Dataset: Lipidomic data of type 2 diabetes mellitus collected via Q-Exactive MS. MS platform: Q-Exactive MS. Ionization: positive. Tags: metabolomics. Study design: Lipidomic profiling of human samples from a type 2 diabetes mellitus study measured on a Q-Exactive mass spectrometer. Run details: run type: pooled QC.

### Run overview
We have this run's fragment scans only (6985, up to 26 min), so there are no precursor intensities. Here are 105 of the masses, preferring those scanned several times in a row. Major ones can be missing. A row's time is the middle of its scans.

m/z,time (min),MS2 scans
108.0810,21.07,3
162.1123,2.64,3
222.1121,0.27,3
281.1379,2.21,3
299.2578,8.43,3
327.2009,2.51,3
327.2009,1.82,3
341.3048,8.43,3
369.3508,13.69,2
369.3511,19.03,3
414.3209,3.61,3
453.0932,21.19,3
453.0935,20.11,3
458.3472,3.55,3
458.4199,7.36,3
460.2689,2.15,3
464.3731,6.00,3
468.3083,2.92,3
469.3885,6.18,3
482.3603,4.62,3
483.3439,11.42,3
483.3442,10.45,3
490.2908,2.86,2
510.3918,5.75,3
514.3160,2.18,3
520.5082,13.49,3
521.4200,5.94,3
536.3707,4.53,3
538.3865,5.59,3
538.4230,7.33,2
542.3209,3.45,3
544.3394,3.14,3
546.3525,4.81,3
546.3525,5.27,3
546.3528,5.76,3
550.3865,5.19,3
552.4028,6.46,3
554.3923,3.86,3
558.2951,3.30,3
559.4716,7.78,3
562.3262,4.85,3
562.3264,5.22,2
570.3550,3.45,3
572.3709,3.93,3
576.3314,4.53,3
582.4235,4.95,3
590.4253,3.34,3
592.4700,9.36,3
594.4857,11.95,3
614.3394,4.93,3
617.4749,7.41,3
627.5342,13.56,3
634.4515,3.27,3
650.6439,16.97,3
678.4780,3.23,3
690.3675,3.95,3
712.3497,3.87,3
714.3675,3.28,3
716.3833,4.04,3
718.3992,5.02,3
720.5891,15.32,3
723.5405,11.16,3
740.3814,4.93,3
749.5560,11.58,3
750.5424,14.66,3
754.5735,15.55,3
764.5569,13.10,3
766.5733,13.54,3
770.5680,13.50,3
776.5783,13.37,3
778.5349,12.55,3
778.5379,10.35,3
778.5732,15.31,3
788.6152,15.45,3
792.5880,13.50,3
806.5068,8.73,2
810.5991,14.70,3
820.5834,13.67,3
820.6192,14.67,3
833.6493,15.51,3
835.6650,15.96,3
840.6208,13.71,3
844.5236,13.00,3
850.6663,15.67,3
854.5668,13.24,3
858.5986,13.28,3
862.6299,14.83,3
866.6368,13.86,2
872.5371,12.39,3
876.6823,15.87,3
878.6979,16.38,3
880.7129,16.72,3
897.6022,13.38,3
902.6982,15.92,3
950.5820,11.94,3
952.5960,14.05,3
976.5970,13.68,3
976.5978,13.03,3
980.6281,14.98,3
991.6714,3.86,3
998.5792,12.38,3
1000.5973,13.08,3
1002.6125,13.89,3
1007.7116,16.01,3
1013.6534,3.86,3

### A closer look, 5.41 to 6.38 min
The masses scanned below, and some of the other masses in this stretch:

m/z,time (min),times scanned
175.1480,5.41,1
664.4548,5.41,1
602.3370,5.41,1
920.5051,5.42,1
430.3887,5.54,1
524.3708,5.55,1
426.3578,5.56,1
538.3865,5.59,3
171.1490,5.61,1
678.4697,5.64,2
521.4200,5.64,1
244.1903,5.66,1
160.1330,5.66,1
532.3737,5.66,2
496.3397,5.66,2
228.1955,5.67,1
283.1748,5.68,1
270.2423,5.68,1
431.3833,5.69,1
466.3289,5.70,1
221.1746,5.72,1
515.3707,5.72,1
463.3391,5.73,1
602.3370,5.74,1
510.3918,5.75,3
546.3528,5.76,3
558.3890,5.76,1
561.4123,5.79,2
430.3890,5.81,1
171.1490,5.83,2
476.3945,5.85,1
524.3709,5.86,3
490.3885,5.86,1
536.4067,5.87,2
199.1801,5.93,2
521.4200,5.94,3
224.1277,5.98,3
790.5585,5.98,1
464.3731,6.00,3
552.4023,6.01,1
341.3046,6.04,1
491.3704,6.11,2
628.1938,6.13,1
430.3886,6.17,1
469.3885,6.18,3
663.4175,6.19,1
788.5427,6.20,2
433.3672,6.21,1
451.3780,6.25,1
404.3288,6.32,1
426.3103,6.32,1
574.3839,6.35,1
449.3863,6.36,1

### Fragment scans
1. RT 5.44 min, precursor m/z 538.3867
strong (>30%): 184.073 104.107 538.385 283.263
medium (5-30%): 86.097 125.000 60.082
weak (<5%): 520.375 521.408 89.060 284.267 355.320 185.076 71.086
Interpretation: [M+H]+ of LPC 19:0, C27H56NO7P (rule-based lipid annotation). Branching and the place of the chain on the backbone are not determined.
Annotated peaks:
  60.082: C3H10N+
  86.097: C5H12N+
  104.107: C5H14NO+
  125.000: C2H6O4P+
  184.073: C5H15NO4P+
  538.385: C27H57NO7P+ (precursor)

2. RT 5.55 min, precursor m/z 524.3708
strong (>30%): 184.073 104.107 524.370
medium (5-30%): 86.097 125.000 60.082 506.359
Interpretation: lysophosphatidylcholine; LPC 18:0; C26H54NO7P; [M+H]+.
Annotated peaks:
  60.082: C3H10N+
  86.097: C5H12N+
  104.107: C5H14NO+
  125.000: C2H6O4P+
  184.073: C5H15NO4P+
  524.370: C26H55NO7P+ (precursor)

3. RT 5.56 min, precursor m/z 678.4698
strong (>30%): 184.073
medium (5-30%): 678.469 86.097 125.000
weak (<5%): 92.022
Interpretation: Ion formula C35H69NO9P+; adduct and structure open. Confidence 0.98. Likely class: Glycerophospholipids.
Annotated peaks:
  86.097: C5H12N+
  125.000: C2H6O4P+
  184.073: C5H15NO4P+
  678.469: C35H69NO9P+ (precursor)

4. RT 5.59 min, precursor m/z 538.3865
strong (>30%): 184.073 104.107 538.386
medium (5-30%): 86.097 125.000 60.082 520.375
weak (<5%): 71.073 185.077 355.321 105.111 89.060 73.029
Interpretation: lysophosphatidylcholine; LPC 19:0; C27H56NO7P; [M+H]+.
Annotated peaks:
  60.082: C3H10N+
  86.097: C5H12N+
  104.107: C5H14NO+
  125.000: C2H6O4P+
  184.073: C5H15NO4P+
  538.386: C27H57NO7P+ (precursor)

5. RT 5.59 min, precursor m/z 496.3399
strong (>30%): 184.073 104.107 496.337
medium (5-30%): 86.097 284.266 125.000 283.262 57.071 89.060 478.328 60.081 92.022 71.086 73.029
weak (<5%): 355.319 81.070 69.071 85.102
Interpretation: Lipid: LPC 16:0 (C24H50NO7P, [M+H]+).
Annotated peaks:
  57.071: C4H9+
  60.081: C3H10N+
  71.086: C5H11+
  73.029: C3H5O2+
  86.097: C5H12N+
  104.107: C5H14NO+
  125.000: C2H6O4P+
  184.073: C5H15NO4P+
  496.337: C24H51NO7P+ (precursor)

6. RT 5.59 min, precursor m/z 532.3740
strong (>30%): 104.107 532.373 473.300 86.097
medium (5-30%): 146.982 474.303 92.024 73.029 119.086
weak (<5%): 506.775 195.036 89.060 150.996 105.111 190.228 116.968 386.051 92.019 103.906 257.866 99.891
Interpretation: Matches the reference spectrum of LPC O-18:0: C26H56NO6P, ion [M+Na]+. Branching and the place of the chain on the backbone are not determined.
Annotated peaks:
  86.097: C5H12N+
  104.107: C5H14NO+
  146.982: C2H5NaO4P+
  473.300: C23H47NaO6P+ (loss of C3H9N)
  532.373: C26H56NNaO6P+ (precursor)

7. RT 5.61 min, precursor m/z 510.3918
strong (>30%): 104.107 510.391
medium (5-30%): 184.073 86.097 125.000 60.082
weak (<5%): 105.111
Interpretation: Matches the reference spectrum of LPC O-18:0: C26H56NO6P, ion [M+H]+.
Annotated peaks:
  60.082: C3H10N+
  86.097: C5H12N+
  104.107: C5H14NO+
  125.000: C2H6O4P+
  184.073: C5H15NO4P+
  510.391: C26H57NO6P+ (precursor)

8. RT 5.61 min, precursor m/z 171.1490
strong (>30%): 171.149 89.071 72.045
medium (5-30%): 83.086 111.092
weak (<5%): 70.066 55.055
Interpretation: Likely formula C9H18N2O ([M+H]+, ion C9H19N2O+). Confidence 0.92.
Annotated peaks:
  55.055: C4H7+
  70.066: C4H8N+
  72.045: C3H6NO+ (loss of C6H13N)
  83.086: C6H11+ (loss of C3H8N2O)
  89.071: C3H9N2O+ (loss of C6H10)
  111.092: C6H11N2+ (loss of C3H8O)
  171.149: C9H19N2O+ (precursor)
Structure candidates for C9H18N2O [M+H]+, most likely first:
  3-Cyclohexyl-1,1-dimethylurea, CN(C)C(=O)NC1CCCCC1: 28%
  none of these: 72%

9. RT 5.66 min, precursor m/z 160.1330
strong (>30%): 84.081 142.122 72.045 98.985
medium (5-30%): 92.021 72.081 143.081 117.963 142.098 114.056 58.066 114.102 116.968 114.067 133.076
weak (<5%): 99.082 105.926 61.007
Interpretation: Ion formula C8H18NO2+; adduct and structure open. Confidence 1.00.
Annotated peaks:
  58.066: C3H8N+
  72.045: C3H6NO+ (loss of C5H12O)
  72.081: C4H10N+ (loss of C4H8O2)
  84.081: C5H10N+ (loss of C3H8O2)
  99.082: C6H11O+ (loss of C2H7NO)
  142.122: C8H16NO+ (loss of H2O)

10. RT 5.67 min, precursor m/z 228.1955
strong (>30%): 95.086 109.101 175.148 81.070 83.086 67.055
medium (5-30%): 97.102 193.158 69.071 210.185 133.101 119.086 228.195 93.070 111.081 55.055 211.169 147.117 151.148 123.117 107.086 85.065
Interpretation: Ion formula C13H26NO2+; adduct and structure open. Confidence 1.00. Likely class: Fatty Acyls.
Annotated peaks:
  55.055: C4H7+
  67.055: C5H7+
  69.071: C5H9+
  81.070: C6H9+
  83.086: C6H11+
  85.065: C5H9O+
  93.070: C7H9+
  95.086: C7H11+
  97.102: C7H13+
  107.086: C8H11+
  109.101: C8H13+
  111.081: C7H11O+
  119.086: C9H11+
  123.117: C9H15+
  133.101: C10H13+
  147.117: C11H15+
  151.148: C11H19+ (loss of C2H7NO2)
  175.148: C13H19+ (loss of 2 H2O + NH3)
  193.158: C13H21O+ (loss of H2O + NH3)
  210.185: C13H24NO+ (loss of H2O)
  211.169: C13H23O2+ (loss of NH3)
  228.195: C13H26NO2+ (precursor)

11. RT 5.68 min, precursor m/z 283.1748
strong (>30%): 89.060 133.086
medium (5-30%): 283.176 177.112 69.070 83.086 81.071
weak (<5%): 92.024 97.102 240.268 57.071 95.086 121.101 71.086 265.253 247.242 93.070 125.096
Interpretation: [M+H]+ of C12H26O7: Hexaethylene glycol, OCCOCCOCCOCCOCCOCCO, or an isomer much like it. Confidence 0.91.
Annotated peaks:
  69.070: C5H9+
  81.071: C6H9+
  83.086: C6H11+
  89.060: C4H9O2+
  97.102: C7H13+
  133.086: C6H13O3+
  177.112: C8H17O4+
  283.176: C12H27O7+ (precursor)
Structure candidates for C12H26O7 [M+H]+, most likely first:
  Hexaethylene glycol, OCCOCCOCCOCCOCCOCCO: 46%
  none of these: 54%

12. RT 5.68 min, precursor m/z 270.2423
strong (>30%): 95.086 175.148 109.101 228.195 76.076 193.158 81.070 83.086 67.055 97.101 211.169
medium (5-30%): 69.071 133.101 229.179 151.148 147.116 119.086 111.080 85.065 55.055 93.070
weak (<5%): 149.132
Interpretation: Ion formula C16H32NO2+; adduct and structure open. Confidence 0.90.
Annotated peaks:
  55.055: C4H7+
  67.055: C5H7+
  69.071: C5H9+
  76.076: C3H10NO+
  81.070: C6H9+
  83.086: C6H11+
  85.065: C5H9O+
  93.070: C7H9+
  95.086: C7H11+
  97.101: C7H13+
  109.101: C8H13+
  111.080: C7H11O+
  119.086: C9H11+
  133.101: C10H13+
  147.116: C11H15+
  151.148: C11H19+
  175.148: C13H19+
  193.158: C13H21O+

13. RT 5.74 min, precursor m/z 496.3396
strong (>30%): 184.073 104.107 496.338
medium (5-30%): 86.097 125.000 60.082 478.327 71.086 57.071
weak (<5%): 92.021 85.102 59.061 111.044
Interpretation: Level 3: LPC 16:0 | C24H50NO7P | [M+H]+. Branching and the place of the chain on the backbone are not determined.
Annotated peaks:
  57.071: C4H9+
  60.082: C3H10N+
  71.086: C5H11+
  85.102: C6H13+
  86.097: C5H12N+
  104.107: C5H14NO+
  125.000: C2H6O4P+
  184.073: C5H15NO4P+
  496.338: C24H51NO7P+ (precursor)

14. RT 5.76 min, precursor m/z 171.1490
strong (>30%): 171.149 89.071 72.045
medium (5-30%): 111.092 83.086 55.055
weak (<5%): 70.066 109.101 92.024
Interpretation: Likely formula C9H18N2O ([M+H]+, ion C9H19N2O+). Confidence 0.92.
Annotated peaks:
  55.055: C4H7+
  70.066: C4H8N+
  72.045: C3H6NO+ (loss of C6H13N)
  83.086: C6H11+ (loss of C3H8N2O)
  89.071: C3H9N2O+ (loss of C6H10)
  109.101: C8H13+ (loss of CH6N2O)
  111.092: C6H11N2+ (loss of C3H8O)
  171.149: C9H19N2O+ (precursor)
Structure candidates for C9H18N2O [M+H]+, most likely first:
  3-Cyclohexyl-1,1-dimethylurea, CN(C)C(=O)NC1CCCCC1: 28%
  none of these: 72%

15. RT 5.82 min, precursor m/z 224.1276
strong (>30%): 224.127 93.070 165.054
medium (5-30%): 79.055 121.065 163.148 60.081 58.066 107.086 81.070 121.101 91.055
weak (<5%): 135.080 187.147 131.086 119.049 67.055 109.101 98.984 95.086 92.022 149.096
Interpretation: Ion formula C12H18NO3+; adduct and structure open. Confidence 1.00.
Annotated peaks:
  58.066: C3H8N+
  60.081: C3H10N+
  67.055: C5H7+
  79.055: C6H7+
  81.070: C6H9+
  91.055: C7H7+
  93.070: C7H9+
  95.086: C7H11+
  107.086: C8H11+
  109.101: C8H13+
  119.049: C8H7O+
  121.065: C8H9O+
  121.101: C9H13+
  131.086: C10H11+ (loss of C2H7NO3)
  135.080: C9H11O+ (loss of C3H7NO2)
  149.096: C10H13O+ (loss of C2H5NO2)
  165.054: C9H9O3+ (loss of C3H9N)
  224.127: C12H18NO3+ (precursor)
Structure candidates for C12H18NO3 [M]+, most likely first:
  tyrosine betaine, C[N+](C)(C)C(Cc1ccc(O)cc1)C(=O)O: 10%
  C[N+](C)(C)CC(OC(=O)O)c1ccccc1 (in silico): 5%
  none of these: 85%

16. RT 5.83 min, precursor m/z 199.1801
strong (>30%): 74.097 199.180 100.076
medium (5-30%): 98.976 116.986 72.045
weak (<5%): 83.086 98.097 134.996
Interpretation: Likely formula C11H22N2O ([M+H]+, ion C11H23N2O+). Confidence 0.96.
Annotated peaks:
  72.045: C3H6NO+
  74.097: C4H12N+
  100.076: C5H10NO+ (loss of C6H13N)
  199.180: C11H23N2O+ (precursor)
Structure candidates for C11H22N2O [M+H]+, most likely first:
  3-cyclohexyl-1,1-diethylurea, CCN(CC)C(=O)NC1CCCCC1: 13%
  none of these: 87%

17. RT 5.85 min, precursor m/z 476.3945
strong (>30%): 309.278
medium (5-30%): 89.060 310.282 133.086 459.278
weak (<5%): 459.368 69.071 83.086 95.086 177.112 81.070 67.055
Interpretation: Ion formula C26H54NO6+; adduct and structure open. Some main peaks are unassigned, so the spectrum may be mixed.

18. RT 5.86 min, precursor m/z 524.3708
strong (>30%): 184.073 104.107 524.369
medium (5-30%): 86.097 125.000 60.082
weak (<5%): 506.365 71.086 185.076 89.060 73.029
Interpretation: [M+H]+ of LPC 18:0, C26H54NO7P (rule-based lipid annotation).
Annotated peaks:
  60.082: C3H10N+
  86.097: C5H12N+
  104.107: C5H14NO+
  125.000: C2H6O4P+
  184.073: C5H15NO4P+
  524.369: C26H55NO7P+ (precursor)

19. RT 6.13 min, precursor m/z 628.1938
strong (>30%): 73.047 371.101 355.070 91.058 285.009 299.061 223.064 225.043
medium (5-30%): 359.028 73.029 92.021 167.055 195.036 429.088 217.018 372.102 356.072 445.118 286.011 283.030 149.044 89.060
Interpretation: Reads as siloxane background ion. Confidence 0.95.

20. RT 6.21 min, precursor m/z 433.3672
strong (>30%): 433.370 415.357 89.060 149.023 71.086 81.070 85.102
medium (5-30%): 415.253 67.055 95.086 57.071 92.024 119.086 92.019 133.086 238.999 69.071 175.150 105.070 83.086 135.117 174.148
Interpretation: Ion formula C28H49O3+; adduct and structure open. Confidence 0.96.
Annotated peaks:
  57.071: C4H9+
  67.055: C5H7+
  69.071: C5H9+
  71.086: C5H11+
  81.070: C6H9+
  83.086: C6H11+
  85.102: C6H13+
  95.086: C7H11+
  105.070: C8H9+
  119.086: C9H11+
  135.117: C10H15+
  415.357: C28H47O2+ (loss of H2O)
  433.370: C28H49O3+ (precursor)

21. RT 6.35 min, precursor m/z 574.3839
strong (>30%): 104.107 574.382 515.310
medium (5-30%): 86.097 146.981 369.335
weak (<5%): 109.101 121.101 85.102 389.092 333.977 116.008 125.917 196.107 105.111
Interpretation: Likely formula C28H58NO7P ([M+Na]+, ion C28H58NNaO7P+). Confidence 0.98. Likely class: Glycerophospholipids.
Annotated peaks:
  86.097: C5H12N+
  104.107: C5H14NO+
  146.981: C2H5NaO4P+
  574.382: C28H58NNaO7P+ (precursor)

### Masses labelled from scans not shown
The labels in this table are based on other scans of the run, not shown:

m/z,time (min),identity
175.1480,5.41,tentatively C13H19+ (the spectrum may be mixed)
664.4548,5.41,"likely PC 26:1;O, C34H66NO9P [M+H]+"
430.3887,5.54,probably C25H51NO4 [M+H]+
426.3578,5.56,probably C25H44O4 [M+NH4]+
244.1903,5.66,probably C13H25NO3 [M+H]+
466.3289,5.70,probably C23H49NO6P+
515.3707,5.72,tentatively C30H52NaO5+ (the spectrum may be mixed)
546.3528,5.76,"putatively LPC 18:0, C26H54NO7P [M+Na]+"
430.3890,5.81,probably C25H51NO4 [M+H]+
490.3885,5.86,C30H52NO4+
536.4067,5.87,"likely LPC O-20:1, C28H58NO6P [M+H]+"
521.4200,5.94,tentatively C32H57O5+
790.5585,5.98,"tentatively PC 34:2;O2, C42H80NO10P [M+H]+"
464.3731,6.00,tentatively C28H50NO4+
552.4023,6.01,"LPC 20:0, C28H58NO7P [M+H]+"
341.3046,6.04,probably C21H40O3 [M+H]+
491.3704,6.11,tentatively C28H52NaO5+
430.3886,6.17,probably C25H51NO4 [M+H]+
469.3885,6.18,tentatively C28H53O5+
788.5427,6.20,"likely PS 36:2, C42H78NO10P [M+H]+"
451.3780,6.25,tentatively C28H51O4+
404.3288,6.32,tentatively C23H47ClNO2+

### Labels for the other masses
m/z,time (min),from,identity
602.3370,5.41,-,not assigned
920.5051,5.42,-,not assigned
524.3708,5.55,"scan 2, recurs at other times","LPC 18:0, C26H54NO7P [M+H]+ (perhaps background, or a peak's tail)"
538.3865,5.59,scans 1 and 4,"LPC 19:0, C27H56NO7P [M+H]+"
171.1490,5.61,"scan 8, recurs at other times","probably C9H18N2O [M+H]+ (perhaps background, or a peak's tail)"
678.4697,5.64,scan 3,C35H69NO9P+
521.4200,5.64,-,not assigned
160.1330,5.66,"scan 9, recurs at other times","C8H18NO2+ (perhaps background, or a peak's tail)"
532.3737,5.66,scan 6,"putatively LPC O-18:0, C26H56NO6P [M+Na]+"
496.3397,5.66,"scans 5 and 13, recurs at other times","LPC 16:0, C24H50NO7P [M+H]+ (perhaps background, or a peak's tail)"
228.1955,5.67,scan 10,C13H26NO2+
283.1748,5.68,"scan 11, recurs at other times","Hexaethylene glycol or an isomer, C12H26O7 [M+H]+, usually a lab contaminant (perhaps background, or a peak's tail)"
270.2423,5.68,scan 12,C16H32NO2+
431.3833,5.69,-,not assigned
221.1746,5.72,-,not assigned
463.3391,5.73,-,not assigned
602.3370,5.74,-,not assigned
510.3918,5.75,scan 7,"putatively LPC O-18:0, C26H56NO6P [M+H]+"
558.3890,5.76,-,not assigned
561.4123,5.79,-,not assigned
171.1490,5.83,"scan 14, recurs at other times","probably C9H18N2O [M+H]+ (perhaps background, or a peak's tail)"
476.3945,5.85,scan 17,probably C26H54NO6+ (the spectrum may be mixed)
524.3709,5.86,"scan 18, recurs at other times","LPC 18:0, C26H54NO7P [M+H]+ (perhaps background, or a peak's tail)"
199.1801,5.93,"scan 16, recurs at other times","probably C11H22N2O [M+H]+ (perhaps background, or a peak's tail)"
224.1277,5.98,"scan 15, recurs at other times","C12H18NO3+ (perhaps background, or a peak's tail)"
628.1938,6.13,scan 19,probably a siloxane background ion
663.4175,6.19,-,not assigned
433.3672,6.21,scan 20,C28H49O3+
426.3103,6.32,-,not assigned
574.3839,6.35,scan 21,probably C28H58NO7P [M+Na]+
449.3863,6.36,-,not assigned